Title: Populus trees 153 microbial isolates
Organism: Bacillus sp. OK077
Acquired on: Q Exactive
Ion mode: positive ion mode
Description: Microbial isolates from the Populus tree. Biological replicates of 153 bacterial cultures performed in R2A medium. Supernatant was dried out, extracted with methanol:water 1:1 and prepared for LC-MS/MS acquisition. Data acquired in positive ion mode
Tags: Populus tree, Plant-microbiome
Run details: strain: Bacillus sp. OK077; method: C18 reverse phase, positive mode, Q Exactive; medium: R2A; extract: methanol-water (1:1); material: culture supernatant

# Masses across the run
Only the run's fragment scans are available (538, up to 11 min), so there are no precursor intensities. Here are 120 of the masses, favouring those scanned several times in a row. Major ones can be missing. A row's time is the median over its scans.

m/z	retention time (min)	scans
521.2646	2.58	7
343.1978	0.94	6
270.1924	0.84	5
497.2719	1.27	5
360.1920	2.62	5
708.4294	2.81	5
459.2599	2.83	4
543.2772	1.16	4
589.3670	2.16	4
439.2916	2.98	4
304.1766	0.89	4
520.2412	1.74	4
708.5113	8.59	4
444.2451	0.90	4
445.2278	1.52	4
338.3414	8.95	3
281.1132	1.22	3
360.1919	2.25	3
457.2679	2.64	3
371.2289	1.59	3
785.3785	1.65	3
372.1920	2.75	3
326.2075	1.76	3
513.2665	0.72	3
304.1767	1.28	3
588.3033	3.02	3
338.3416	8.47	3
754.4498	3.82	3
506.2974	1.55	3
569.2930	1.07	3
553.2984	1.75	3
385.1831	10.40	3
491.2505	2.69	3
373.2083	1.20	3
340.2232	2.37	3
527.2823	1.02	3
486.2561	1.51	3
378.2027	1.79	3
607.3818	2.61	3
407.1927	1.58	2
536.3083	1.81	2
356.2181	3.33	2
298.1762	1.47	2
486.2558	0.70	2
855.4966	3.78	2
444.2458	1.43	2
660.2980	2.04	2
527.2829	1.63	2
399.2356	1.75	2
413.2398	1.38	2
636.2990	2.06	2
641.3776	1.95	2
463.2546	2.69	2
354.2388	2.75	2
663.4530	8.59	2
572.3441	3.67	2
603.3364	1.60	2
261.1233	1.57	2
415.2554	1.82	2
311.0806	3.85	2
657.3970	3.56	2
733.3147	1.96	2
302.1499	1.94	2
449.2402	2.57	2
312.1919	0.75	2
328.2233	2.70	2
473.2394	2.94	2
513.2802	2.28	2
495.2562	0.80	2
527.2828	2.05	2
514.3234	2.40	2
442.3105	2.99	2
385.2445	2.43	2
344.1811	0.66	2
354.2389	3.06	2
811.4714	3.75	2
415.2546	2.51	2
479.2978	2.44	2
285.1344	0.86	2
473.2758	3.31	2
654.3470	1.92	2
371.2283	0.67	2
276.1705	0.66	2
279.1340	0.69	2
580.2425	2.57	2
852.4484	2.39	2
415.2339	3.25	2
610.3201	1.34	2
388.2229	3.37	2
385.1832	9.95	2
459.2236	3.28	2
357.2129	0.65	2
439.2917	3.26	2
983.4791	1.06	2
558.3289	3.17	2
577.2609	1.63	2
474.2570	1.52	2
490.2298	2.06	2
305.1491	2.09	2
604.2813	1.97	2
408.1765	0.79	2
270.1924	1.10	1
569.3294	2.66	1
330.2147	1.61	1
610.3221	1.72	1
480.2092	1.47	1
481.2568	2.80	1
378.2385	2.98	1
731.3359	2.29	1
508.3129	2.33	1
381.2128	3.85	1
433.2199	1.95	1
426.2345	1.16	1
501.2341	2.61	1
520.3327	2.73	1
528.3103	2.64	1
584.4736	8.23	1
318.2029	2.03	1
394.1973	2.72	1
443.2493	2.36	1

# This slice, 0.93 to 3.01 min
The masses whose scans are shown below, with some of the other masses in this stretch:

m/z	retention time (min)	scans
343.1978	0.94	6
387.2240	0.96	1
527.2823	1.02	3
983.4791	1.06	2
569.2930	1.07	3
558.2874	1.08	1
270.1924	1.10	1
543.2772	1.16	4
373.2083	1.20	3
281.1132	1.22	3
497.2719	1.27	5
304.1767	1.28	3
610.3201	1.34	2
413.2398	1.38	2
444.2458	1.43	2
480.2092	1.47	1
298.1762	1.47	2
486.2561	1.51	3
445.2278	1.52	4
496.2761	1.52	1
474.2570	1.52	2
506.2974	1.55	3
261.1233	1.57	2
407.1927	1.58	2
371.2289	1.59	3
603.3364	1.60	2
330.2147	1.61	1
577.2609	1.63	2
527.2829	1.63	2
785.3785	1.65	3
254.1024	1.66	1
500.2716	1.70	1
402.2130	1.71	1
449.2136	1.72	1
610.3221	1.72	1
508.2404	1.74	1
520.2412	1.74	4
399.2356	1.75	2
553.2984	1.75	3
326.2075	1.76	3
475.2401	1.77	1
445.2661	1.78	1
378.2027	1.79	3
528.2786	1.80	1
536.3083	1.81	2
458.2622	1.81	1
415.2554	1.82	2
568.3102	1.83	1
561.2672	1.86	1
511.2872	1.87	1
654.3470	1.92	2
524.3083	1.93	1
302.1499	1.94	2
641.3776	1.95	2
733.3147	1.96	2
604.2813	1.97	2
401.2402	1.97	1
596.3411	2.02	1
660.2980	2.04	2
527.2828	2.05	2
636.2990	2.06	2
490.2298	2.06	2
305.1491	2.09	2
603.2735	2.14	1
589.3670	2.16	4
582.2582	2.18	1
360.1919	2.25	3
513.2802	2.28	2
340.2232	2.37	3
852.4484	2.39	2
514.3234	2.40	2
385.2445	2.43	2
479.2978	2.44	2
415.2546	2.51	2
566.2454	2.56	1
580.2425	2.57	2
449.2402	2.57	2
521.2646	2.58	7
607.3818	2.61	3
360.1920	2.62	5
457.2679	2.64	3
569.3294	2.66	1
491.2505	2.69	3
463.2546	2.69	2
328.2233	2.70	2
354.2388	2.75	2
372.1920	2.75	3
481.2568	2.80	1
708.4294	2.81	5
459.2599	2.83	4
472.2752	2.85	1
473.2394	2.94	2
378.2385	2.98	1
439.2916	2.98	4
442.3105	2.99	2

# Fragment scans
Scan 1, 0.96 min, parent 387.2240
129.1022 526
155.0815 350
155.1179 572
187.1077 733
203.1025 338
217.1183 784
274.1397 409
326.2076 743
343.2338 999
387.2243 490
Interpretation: C17H31N4O6+; most likely C17H30N4O6 as [M+H]+. No structure assigned. Estimated probability 0.90.
Peak formulas, by exact mass: 155.0815 C7H11N2O2+; 155.1179 C8H15N2O+; 187.1077 C8H15N2O3+; 203.1025 C8H15N2O4+; 217.1183 C9H17N2O4+; 274.1397 C11H20N3O5+; 326.2076 C16H28N3O4+ loss of CH3NO2; 343.2338 C16H31N4O4+ loss of CO2; 387.2243 precursor

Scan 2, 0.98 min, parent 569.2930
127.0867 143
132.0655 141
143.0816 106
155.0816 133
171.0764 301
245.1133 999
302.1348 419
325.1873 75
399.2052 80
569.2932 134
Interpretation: C25H41N6O9+; most likely C25H40N6O9 as [M+H]+. No structure assigned. Estimated probability 0.97. Likely class: Polypeptides.
Peak formulas, by exact mass: 127.0867 C6H11N2O+; 132.0655 C5H10NO3+; 143.0816 C6H11N2O2+; 155.0816 C7H11N2O2+; 171.0764 C7H11N2O3+; 245.1133 C10H17N2O5+; 302.1348 C12H20N3O6+; 569.2932 precursor

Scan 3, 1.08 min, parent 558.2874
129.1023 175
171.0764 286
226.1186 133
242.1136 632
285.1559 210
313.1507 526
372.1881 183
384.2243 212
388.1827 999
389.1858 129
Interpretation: C23H40N7O9+; most likely C23H39N7O9 as [M+H]+. No structure assigned. Estimated probability 0.90.
Peak formulas, by exact mass: 171.0764 C7H11N2O3+; 226.1186 C10H16N3O3+; 242.1136 C10H16N3O4+; 285.1559 C12H21N4O4+; 372.1881 C15H26N5O6+; 388.1827 C15H26N5O7+

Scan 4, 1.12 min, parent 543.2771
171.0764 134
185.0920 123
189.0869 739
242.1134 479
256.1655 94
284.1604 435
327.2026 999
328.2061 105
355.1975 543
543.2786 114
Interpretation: C23H39N6O9+; most likely C23H38N6O9 as [M+H]+. No structure assigned. Estimated probability 0.90.
Peak formulas, by exact mass: 171.0764 C7H11N2O3+; 185.0920 C8H13N2O3+; 189.0869 C7H13N2O4+; 242.1134 C10H16N3O4+; 256.1655 C12H22N3O3+; 284.1604 C13H22N3O4+; 543.2786 precursor

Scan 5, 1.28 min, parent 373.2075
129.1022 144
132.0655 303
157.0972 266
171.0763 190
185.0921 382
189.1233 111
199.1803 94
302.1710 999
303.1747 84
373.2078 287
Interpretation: C16H29N4O6+; most likely C16H28N4O6 as [M+H]+. No structure assigned. Estimated probability 0.99. Likely class: Carboxylic acids and derivatives.
Peak formulas, by exact mass: 132.0655 C5H10NO3+; 157.0972 C7H13N2O2+; 171.0763 C7H11N2O3+; 185.0921 C8H13N2O3+; 189.1233 C8H17N2O3+; 199.1803 C11H23N2O+; 302.1710 C13H24N3O5+ loss of C3H5NO; 373.2078 precursor

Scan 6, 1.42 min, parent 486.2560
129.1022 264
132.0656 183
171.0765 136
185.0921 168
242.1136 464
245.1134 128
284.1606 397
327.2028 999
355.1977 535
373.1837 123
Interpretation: C21H36N5O8+; most likely C21H35N5O8 as [M+H]+. No structure assigned. Estimated probability 0.97. Likely class: Carboxylic acids and derivatives.
Peak formulas, by exact mass: 132.0656 C5H10NO3+; 171.0765 C7H11N2O3+; 185.0921 C8H13N2O3+; 242.1136 C10H16N3O4+; 245.1134 C10H17N2O5+; 284.1606 C13H22N3O4+; 355.1977 C16H27N4O5+; 373.1837 C16H27N3O7+•

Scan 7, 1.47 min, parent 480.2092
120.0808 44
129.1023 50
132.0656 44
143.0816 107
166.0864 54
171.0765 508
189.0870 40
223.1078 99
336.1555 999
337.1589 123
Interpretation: C21H30N5O8+; most likely C21H29N5O8 as [M+H]+. No structure assigned. Estimated probability 0.99. Likely class: Carboxylic acids and derivatives.
Chance of each structure for C21H29N5O8 [M+H]+: NCC(=O)NC(CO)C(=O)N1CC(O)CC1C(=O)NCC(=O)NC(Cc1ccccc1)C(=O)O (in silico) (0.18); other (0.82)
Peak formulas, by exact mass: 132.0656 C5H10NO3+; 143.0816 C6H11N2O2+; 166.0864 C9H12NO2+; 171.0765 C7H11N2O3+; 189.0870 C7H13N2O4+; 223.1078 C11H15N2O3+; 336.1555 C16H22N3O5+

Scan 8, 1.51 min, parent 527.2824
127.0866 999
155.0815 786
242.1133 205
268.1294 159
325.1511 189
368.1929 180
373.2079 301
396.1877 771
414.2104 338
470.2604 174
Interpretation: C23H39N6O8+; most likely C23H38N6O8 as [M+H]+. No structure assigned. Estimated probability 0.98. Likely class: Polypeptides.
Peak formulas, by exact mass: 127.0866 C6H11N2O+; 155.0815 C7H11N2O2+; 242.1133 C10H16N3O4+; 268.1294 C12H18N3O4+; 325.1511 C14H21N4O5+; 368.1929 C16H26N5O5+; 373.2079 C16H29N4O6+; 396.1877 C17H26N5O6+; 414.2104 C18H30N4O7+•; 470.2604 C21H36N5O7+ loss of C2H3NO

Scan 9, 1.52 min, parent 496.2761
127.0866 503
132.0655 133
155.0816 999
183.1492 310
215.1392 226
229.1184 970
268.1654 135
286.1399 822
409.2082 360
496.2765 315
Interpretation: C23H38N5O7+; most likely C23H37N5O7 as [M+H]+. No structure assigned. Estimated probability 0.95. Likely class: Polypeptides.
Chance of each structure for C23H37N5O7 [M+H]+: CC(C)CC(NC(=O)C1CCCN1)C(=O)NCC(=O)N1CCCC1C(=O)N1CC(O)CC1C(=O)O (in silico) (0.08); CCC(C)C(NC(=O)C1CCCN1)C(=O)NCC(=O)N1CCCC1C(=O)N1CC(O)CC1C(=O)O (in silico) (0.03); other (0.89)
Peak formulas, by exact mass: 127.0866 C6H11N2O+; 132.0655 C5H10NO3+; 155.0816 C7H11N2O2+; 183.1492 C10H19N2O+; 215.1392 C10H19N2O3+; 229.1184 C10H17N2O4+; 268.1654 C13H22N3O3+; 286.1399 C12H20N3O5+; 409.2082 C19H29N4O6+ loss of C4H9NO; 496.2765 precursor

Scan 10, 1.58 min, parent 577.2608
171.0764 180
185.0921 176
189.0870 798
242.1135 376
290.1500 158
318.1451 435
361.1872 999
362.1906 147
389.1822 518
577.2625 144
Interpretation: C26H37N6O9+; most likely C26H36N6O9 as [M+H]+. No structure assigned. Estimated probability 0.97.
Peak formulas, by exact mass: 171.0764 C7H11N2O3+; 185.0921 C8H13N2O3+; 189.0870 C7H13N2O4+; 242.1135 C10H16N3O4+; 290.1500 C15H20N3O3+; 318.1451 C16H20N3O4+; 577.2625 precursor

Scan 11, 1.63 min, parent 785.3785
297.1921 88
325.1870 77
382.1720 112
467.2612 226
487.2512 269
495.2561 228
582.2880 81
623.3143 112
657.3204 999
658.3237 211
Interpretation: Best ion formula, uncertain: C32H53N10O13+. Estimated probability 0.75.
Peak formulas, by exact mass: 657.3204 C27H45N8O11+

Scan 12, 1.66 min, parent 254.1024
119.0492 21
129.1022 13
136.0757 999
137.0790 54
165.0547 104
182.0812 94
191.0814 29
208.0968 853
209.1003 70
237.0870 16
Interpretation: [M+H]+ of C12H15NO5, probably N-Lactoyl-tyrosine (N-Lac-Tyr), CC(O)C(=O)NC(Cc1ccc(O)cc1)C(=O)O. Estimated probability 0.90. Likely class: Carboxylic acids and derivatives.
Chance of each structure for C12H15NO5 [M+H]+: N-Lactoyl-tyrosine (N-Lac-Tyr), CC(O)C(=O)NC(Cc1ccc(O)cc1)C(=O)O (0.90); other (0.10)
Peak formulas, by exact mass: 136.0757 C8H10NO+ tyrosine immonium; 165.0547 C9H9O3+ loss of C3H7NO2; 182.0812 C9H12NO3+ loss of C3H4O2; 208.0968 C11H14NO3+ loss of CH2O2

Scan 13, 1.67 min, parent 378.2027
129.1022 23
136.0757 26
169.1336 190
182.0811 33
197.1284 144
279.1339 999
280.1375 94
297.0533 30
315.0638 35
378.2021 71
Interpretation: Tentatively Val-Pro-Tyr, CC(C)C(N)C(=O)N1CCCC1C(=O)NC(Cc1ccc(O)cc1)C(=O)O or a related isomer (C19H27N3O5, [M+H]+). Estimated probability 0.63. Likely class: Carboxylic acids and derivatives.
Peak formulas, by exact mass: 169.1336 C9H17N2O+; 197.1284 C10H17N2O2+; 279.1339 C14H19N2O4+ loss of C5H9NO; 378.2021 precursor

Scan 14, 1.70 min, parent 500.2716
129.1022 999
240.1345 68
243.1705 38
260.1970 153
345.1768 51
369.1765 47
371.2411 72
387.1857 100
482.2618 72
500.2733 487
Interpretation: Best ion formula, uncertain: C22H38N5O8+. Estimated probability 0.53.
Peak formulas, by exact mass: 240.1345 C11H18N3O3+; 260.1970 C12H26N3O3+; 345.1768 C14H25N4O6+; 369.1765 C16H25N4O6+; 482.2618 C22H36N5O7+ loss of H2O; 500.2733 precursor

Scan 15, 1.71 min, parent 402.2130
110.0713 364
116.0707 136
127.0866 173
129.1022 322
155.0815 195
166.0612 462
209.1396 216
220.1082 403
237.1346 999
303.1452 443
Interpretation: Best ion formula, uncertain: C20H28N5O4+. Estimated probability 0.57.
Peak formulas, by exact mass: 110.0713 C5H8N3+; 116.0707 C5H10NO2+; 127.0866 C6H11N2O+; 155.0815 C7H11N2O2+; 166.0612 C7H8N3O2+; 209.1396 C10H17N4O+; 220.1082 C11H14N3O2+; 237.1346 C11H17N4O2+; 303.1452 C15H19N4O3+ loss of C5H9NO

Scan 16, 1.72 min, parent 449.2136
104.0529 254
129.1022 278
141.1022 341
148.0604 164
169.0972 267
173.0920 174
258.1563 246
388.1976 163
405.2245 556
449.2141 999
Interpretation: Best ion formula, uncertain: C20H29N6O6+. Estimated probability 0.52.
Peak formulas, by exact mass: 141.1022 C7H13N2O+; 148.0604 C5H10NO4+; 169.0972 C8H13N2O2+; 173.0920 C7H13N2O3+; 258.1563 C10H20N5O3+; 388.1976 C19H26N5O4+ loss of CH3NO2; 405.2245 C19H29N6O4+ loss of CO2; 449.2141 precursor

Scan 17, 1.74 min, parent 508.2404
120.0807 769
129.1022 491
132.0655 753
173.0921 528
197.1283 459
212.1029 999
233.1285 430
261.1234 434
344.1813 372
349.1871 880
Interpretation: Best ion formula, uncertain: C23H34N5O8+. Estimated probability 0.60.
Peak formulas, by exact mass: 132.0655 C5H10NO3+; 173.0921 C7H13N2O3+; 197.1283 C10H17N2O2+; 212.1029 C9H14N3O3+; 233.1285 C13H17N2O2+; 261.1234 C14H17N2O3+; 344.1813 C15H26N3O6+

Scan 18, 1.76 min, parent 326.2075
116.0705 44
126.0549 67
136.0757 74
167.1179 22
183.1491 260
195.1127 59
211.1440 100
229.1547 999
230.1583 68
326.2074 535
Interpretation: C16H28N3O4+; most likely C16H27N3O4 as [M+H]+. No structure assigned. Estimated probability 0.99. Likely class: Polypeptides.
Chance of each structure for C16H27N3O4 [M+H]+: Pro-Ile-Pro, CCC(C)C(NC(=O)C1CCCN1)C(=O)N1CCCC1C(=O)O (0.20); Pro-Pro-Ile, CCC(C)C(NC(=O)C1CCCN1C(=O)C1CCCN1)C(=O)O (0.11); Pro-Leu-Pro, CC(C)CC(NC(=O)C1CCCN1)C(=O)N1CCCC1C(=O)O (0.08); Pro-Pro-Leu, CC(C)CC(NC(=O)C1CCCN1C(=O)C1CCCN1)C(=O)O (0.05); other (0.56)
Peak formulas, by exact mass: 116.0705 C5H10NO2+; 126.0549 C6H8NO2+; 136.0757 C8H10NO+; 183.1491 C10H19N2O+; 195.1127 C10H15N2O2+; 211.1440 C11H19N2O2+; 229.1547 C11H21N2O3+ loss of C5H7NO; 326.2074 precursor

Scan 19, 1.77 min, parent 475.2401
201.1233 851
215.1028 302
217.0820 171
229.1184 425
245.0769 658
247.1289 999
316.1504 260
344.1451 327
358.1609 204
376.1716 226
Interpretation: C20H35N4O9+; most likely C20H34N4O9 as [M+H]+. No structure assigned. A better scan would help confirm this. Estimated probability 0.88.
Peak formulas, by exact mass: 201.1233 C9H17N2O3+; 215.1028 C9H15N2O4+; 217.0820 C8H13N2O5+; 229.1184 C10H17N2O4+; 245.0769 C9H13N2O6+; 247.1289 C10H19N2O5+; 316.1504 C13H22N3O6+; 344.1451 C14H22N3O7+; 358.1609 C15H24N3O7+; 376.1716 C15H26N3O8+ loss of C5H9NO

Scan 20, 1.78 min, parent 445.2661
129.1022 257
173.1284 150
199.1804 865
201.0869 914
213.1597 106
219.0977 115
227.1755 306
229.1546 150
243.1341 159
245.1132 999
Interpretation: Best ion formula, uncertain: C20H37N4O7+. A better scan would help confirm this. Estimated probability 0.81.
Peak formulas, by exact mass: 173.1284 C8H17N2O2+; 199.1804 C11H23N2O+; 201.0869 C8H13N2O4+; 213.1597 C11H21N2O2+; 219.0977 C8H15N2O5+; 227.1755 C12H23N2O2+; 229.1546 C11H21N2O3+; 243.1341 C11H19N2O4+; 245.1132 C10H17N2O5+

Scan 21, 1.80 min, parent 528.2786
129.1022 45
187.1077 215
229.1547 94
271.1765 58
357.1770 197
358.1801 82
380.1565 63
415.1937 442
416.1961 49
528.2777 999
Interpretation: Best ion formula, uncertain: C22H38N7O8+. Estimated probability 0.89.
Peak formulas, by exact mass: 187.1077 C8H15N2O3+; 229.1547 C11H21N2O3+; 271.1765 C12H23N4O3+; 357.1770 C15H25N4O6+; 380.1565 C16H22N5O6+; 415.1937 C16H27N6O7+; 528.2777 precursor

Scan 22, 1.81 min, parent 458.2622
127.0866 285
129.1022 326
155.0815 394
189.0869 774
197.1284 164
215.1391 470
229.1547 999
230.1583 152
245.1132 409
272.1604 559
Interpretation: Small ions: 155.0815 C7H11N2O2+, 127.0866 C6H11N2O+. Ranked ion formulas (unconfirmed): C20H36N5O7+ 0.08.

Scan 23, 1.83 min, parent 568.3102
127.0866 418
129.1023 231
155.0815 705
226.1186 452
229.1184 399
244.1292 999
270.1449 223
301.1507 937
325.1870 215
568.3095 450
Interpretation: C25H42N7O8+; most likely C25H41N7O8 as [M+H]+. No structure assigned. Estimated probability 0.76. Likely class: Polypeptides.
Peak formulas, by exact mass: 127.0866 C6H11N2O+; 155.0815 C7H11N2O2+; 226.1186 C10H16N3O3+; 229.1184 C10H17N2O4+; 244.1292 C10H18N3O4+; 270.1449 C12H20N3O4+; 301.1507 C12H21N4O5+; 568.3095 precursor

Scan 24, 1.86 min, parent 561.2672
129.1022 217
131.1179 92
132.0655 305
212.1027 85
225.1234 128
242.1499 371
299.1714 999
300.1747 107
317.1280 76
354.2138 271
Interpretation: The ion is C26H37N6O8+. Another ion of the same compound would help confirm this. Estimated probability 0.96.
Peak formulas, by exact mass: 131.1179 C6H15N2O+; 132.0655 C5H10NO3+; 212.1027 C9H14N3O3+; 225.1234 C11H17N2O3+; 242.1499 C11H20N3O3+

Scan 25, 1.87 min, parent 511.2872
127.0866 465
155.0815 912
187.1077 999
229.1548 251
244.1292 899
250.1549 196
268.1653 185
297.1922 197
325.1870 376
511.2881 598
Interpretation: C23H39N6O7+; most likely C23H38N6O7 as [M+H]+. No structure assigned. Estimated probability 0.98. Likely class: Polypeptides.
Peak formulas, by exact mass: 127.0866 C6H11N2O+; 155.0815 C7H11N2O2+; 187.1077 C8H15N2O3+; 229.1548 C11H21N2O3+; 244.1292 C10H18N3O4+; 250.1549 C13H20N3O2+; 268.1653 C13H22N3O3+; 325.1870 C15H25N4O4+; 511.2881 precursor

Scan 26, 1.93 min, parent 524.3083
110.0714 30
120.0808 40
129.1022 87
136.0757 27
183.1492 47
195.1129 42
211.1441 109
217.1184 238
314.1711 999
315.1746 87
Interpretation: C25H42N5O7+; most likely C25H41N5O7 as [M+H]+. No structure assigned. Estimated probability 0.96. Likely class: Polypeptides.
Chance of each structure for C25H41N5O7 [M+H]+: CCC(C)C(NC(=O)C1CCCN1)C(=O)N1CCCC1C(=O)N1CCCC1C(=O)NC(C(=O)O)C(C)O (in silico) (0.16); CC(C)CC(NC(=O)C1CCCN1)C(=O)N1CCCC1C(=O)N1CCCC1C(=O)NC(C(=O)O)C(C)O (in silico) (0.08); other (0.76)
Peak formulas, by exact mass: 183.1492 C10H19N2O+; 195.1129 C10H15N2O2+; 211.1441 C11H19N2O2+; 217.1184 C9H17N2O4+; 314.1711 C14H24N3O5+

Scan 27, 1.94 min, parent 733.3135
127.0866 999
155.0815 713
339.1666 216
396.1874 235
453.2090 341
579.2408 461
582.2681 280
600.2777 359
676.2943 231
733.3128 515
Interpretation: C32H45N8O12+; most likely C32H44N8O12 as [M+H]+. No structure assigned. Estimated probability 0.98. Likely class: Polypeptides.
Peak formulas, by exact mass: 127.0866 C6H11N2O+; 155.0815 C7H11N2O2+; 579.2408 C25H35N6O10+; 676.2943 C30H42N7O11+ loss of C2H3NO; 733.3128 precursor

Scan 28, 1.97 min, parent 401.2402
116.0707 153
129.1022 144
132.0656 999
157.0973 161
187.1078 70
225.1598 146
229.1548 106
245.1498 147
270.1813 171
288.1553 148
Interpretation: C18H33N4O6+; most likely C18H32N4O6 as [M+H]+. No structure assigned. Estimated probability 0.96.
Peak formulas, by exact mass: 116.0707 C5H10NO2+; 132.0656 C5H10NO3+; 157.0973 C7H13N2O2+; 187.1078 C8H15N2O3+; 225.1598 C12H21N2O2+; 229.1548 C11H21N2O3+; 245.1498 C11H21N2O4+; 270.1813 C13H24N3O3+; 288.1553 C12H22N3O5+

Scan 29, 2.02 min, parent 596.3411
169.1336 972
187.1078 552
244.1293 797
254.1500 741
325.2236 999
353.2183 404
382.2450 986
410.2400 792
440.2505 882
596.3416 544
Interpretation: C27H46N7O8+; most likely C27H45N7O8 as [M+H]+. No structure assigned. Estimated probability 0.96. Likely class: Polypeptides.
Chance of each structure for C27H45N7O8 [M+H]+: CC(NC(=O)C1CCCN1C(=O)CNC(=O)C(NC(=O)C1CCCN1C(=O)CNC(=O)C(N)C(C)C)C(C)C)C(=O)O (in silico) (0.13); other (0.87)
Peak formulas, by exact mass: 169.1336 C9H17N2O+; 187.1078 C8H15N2O3+; 244.1293 C10H18N3O4+; 254.1500 C12H20N3O3+; 410.2400 C19H32N5O5+; 440.2505 C20H34N5O6+; 596.3416 precursor

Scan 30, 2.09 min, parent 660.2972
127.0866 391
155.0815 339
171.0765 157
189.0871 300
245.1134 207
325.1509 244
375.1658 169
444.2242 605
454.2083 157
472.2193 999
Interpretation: C30H42N7O10+; most likely C30H41N7O10 as [M+H]+. No structure assigned. Estimated probability 0.98.
Peak formulas, by exact mass: 127.0866 C6H11N2O+; 155.0815 C7H11N2O2+; 171.0765 C7H11N2O3+; 189.0871 C7H13N2O4+; 245.1134 C10H17N2O5+

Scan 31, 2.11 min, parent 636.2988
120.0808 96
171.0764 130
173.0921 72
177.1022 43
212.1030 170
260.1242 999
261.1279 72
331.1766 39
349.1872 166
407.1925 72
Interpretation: C28H42N7O10+; most likely C28H41N7O10 as [M+H]+. No structure assigned. Estimated probability 0.90.
Peak formulas, by exact mass: 171.0764 C7H11N2O3+; 173.0921 C7H13N2O3+; 177.1022 C10H13N2O+; 212.1030 C9H14N3O3+; 260.1242 C10H18N3O5+

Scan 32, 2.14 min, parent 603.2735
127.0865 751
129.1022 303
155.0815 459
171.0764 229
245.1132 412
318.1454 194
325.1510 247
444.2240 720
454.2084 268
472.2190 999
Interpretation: Small ions: 171.0764 C7H11N2O3+, 155.0815 C7H11N2O2+, 127.0865 C6H11N2O+.

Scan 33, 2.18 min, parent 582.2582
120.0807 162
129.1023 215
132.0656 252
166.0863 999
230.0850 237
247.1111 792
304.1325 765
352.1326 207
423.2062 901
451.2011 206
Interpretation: Small ions: 132.0656 C5H10NO3+.

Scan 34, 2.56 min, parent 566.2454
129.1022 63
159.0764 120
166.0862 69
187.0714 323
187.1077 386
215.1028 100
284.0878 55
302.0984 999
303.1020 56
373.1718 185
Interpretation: Best ion formula, uncertain: C25H36N5O10+. Estimated probability 0.80.
Peak formulas, by exact mass: 159.0764 C6H11N2O3+; 166.0862 C9H12NO2+; 187.0714 C7H11N2O4+; 187.1077 C8H15N2O3+; 215.1028 C9H15N2O4+; 284.0878 C11H14N3O6+; 302.0984 C11H16N3O7+; 373.1718 C15H25N4O7+

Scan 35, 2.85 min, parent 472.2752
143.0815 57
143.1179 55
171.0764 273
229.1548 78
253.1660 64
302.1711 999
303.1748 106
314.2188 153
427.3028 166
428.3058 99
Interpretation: Small ions: 171.0764 C7H11N2O3+, 143.1179 C7H15N2O+, 143.0815 C6H11N2O2+.

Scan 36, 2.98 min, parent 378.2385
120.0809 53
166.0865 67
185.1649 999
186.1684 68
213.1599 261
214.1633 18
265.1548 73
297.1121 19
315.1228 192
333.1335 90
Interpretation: Tentatively Val-Leu-Phe, CC(C)CC(NC(=O)C(N)C(C)C)C(=O)NC(Cc1ccccc1)C(=O)O or a related isomer (C20H31N3O4, [M+H]+). Estimated probability 0.52. Likely class: Polypeptides.
Chance of each structure for C20H31N3O4 [M+H]+: Val-Leu-Phe, CC(C)CC(NC(=O)C(N)C(C)C)C(=O)NC(Cc1ccccc1)C(=O)O (0.04); Val-Ile-Phe, CCC(C)C(NC(=O)C(N)C(C)C)C(=O)NC(Cc1ccccc1)C(=O)O (0.04); Ile-Val-Phe, CCC(C)C(N)C(=O)NC(C(=O)NC(Cc1ccccc1)C(=O)O)C(C)C (0.04); Leu-Val-Phe, CC(C)CC(N)C(=O)NC(C(=O)NC(Cc1ccccc1)C(=O)O)C(C)C (0.03); other (0.85)
Peak formulas, by exact mass: 166.0865 C9H12NO2+; 185.1649 C10H21N2O+; 213.1599 C11H21N2O2+; 265.1548 C14H21N2O3+

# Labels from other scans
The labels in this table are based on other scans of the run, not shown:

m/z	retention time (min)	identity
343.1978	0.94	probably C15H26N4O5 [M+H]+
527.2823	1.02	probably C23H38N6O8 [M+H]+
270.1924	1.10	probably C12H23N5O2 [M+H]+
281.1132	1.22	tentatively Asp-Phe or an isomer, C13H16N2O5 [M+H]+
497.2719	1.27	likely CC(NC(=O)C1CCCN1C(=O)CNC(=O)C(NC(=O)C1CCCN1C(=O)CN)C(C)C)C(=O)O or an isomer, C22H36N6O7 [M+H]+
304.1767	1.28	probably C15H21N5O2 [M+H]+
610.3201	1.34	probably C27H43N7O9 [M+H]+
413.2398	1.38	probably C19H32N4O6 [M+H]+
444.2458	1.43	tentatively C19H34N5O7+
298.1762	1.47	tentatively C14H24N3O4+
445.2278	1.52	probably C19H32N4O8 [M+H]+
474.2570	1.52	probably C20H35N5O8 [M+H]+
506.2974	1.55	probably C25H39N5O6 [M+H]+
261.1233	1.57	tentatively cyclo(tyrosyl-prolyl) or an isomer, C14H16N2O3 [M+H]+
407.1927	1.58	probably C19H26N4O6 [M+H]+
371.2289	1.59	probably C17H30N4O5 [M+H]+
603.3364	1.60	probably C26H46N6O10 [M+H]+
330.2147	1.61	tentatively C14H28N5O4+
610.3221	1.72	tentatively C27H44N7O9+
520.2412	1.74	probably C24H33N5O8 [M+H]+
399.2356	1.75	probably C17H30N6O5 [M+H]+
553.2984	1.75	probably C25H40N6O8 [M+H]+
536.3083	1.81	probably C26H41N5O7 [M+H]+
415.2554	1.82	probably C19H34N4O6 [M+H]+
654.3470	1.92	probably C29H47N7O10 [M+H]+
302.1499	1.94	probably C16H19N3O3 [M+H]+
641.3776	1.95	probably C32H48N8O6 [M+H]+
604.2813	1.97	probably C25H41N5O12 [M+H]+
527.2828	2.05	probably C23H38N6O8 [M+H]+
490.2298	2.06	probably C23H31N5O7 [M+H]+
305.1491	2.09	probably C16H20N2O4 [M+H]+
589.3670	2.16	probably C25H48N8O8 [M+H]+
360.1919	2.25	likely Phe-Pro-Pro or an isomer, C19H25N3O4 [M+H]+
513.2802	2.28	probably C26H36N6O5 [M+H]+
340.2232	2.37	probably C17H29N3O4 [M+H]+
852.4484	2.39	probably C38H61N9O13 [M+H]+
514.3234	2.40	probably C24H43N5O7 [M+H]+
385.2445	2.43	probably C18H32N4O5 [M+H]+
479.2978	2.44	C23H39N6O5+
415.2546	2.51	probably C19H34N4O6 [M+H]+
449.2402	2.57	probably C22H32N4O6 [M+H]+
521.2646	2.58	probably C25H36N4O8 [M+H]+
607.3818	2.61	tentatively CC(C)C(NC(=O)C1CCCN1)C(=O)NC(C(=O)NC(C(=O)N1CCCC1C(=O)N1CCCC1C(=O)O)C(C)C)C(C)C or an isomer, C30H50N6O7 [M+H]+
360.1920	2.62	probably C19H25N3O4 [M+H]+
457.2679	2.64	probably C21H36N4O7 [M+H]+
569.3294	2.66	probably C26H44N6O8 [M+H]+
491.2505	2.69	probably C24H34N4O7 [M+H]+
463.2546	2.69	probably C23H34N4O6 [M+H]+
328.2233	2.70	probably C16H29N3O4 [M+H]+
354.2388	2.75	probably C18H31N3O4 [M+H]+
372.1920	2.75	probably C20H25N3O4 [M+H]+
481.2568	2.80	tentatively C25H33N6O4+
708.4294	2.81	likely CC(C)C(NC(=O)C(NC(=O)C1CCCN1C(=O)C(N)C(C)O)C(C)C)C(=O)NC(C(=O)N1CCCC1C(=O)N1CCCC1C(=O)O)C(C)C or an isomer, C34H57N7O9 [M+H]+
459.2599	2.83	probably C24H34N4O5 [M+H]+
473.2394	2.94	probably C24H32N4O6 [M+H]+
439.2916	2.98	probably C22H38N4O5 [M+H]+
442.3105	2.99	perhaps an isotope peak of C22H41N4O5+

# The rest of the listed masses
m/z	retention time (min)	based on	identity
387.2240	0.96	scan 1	probably C17H30N4O6 [M+H]+
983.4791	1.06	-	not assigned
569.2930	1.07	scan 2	probably C25H40N6O9 [M+H]+
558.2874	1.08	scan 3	probably C23H39N7O9 [M+H]+
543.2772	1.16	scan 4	probably C23H38N6O9 [M+H]+
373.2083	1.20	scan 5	probably C16H28N4O6 [M+H]+
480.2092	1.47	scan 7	probably C21H29N5O8 [M+H]+
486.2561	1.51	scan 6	probably C21H35N5O8 [M+H]+
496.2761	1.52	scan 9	probably C23H37N5O7 [M+H]+
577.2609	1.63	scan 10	probably C26H36N6O9 [M+H]+
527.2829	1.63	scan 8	probably C23H38N6O8 [M+H]+
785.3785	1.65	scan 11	tentatively C32H53N10O13+
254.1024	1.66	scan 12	likely N-Lactoyl-tyrosine (N-Lac-Tyr), C12H15NO5 [M+H]+
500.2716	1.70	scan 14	tentatively C22H38N5O8+
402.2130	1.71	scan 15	tentatively C20H28N5O4+
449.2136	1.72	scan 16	tentatively C20H29N6O6+
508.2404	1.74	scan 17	tentatively C23H34N5O8+
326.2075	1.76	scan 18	probably C16H27N3O4 [M+H]+
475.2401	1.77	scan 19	probably C20H34N4O9 [M+H]+
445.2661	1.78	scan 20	tentatively C20H37N4O7+
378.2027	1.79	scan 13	tentatively Val-Pro-Tyr or an isomer, C19H27N3O5 [M+H]+
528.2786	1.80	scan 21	tentatively C22H38N7O8+
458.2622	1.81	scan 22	not assigned
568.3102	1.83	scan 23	probably C25H41N7O8 [M+H]+
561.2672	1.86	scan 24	probably C26H37N6O8+
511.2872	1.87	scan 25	probably C23H38N6O7 [M+H]+
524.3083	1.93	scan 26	probably C25H41N5O7 [M+H]+
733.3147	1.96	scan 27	probably C32H44N8O12 [M+H]+
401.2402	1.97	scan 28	probably C18H32N4O6 [M+H]+
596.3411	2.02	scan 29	probably C27H45N7O8 [M+H]+
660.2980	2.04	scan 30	probably C30H41N7O10 [M+H]+
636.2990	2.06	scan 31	probably C28H41N7O10 [M+H]+
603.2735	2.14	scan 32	not assigned
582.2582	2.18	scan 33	not assigned
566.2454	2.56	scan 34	tentatively C25H36N5O10+
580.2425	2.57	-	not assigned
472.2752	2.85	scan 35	not assigned
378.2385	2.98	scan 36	tentatively Val-Leu-Phe or an isomer, C20H31N3O4 [M+H]+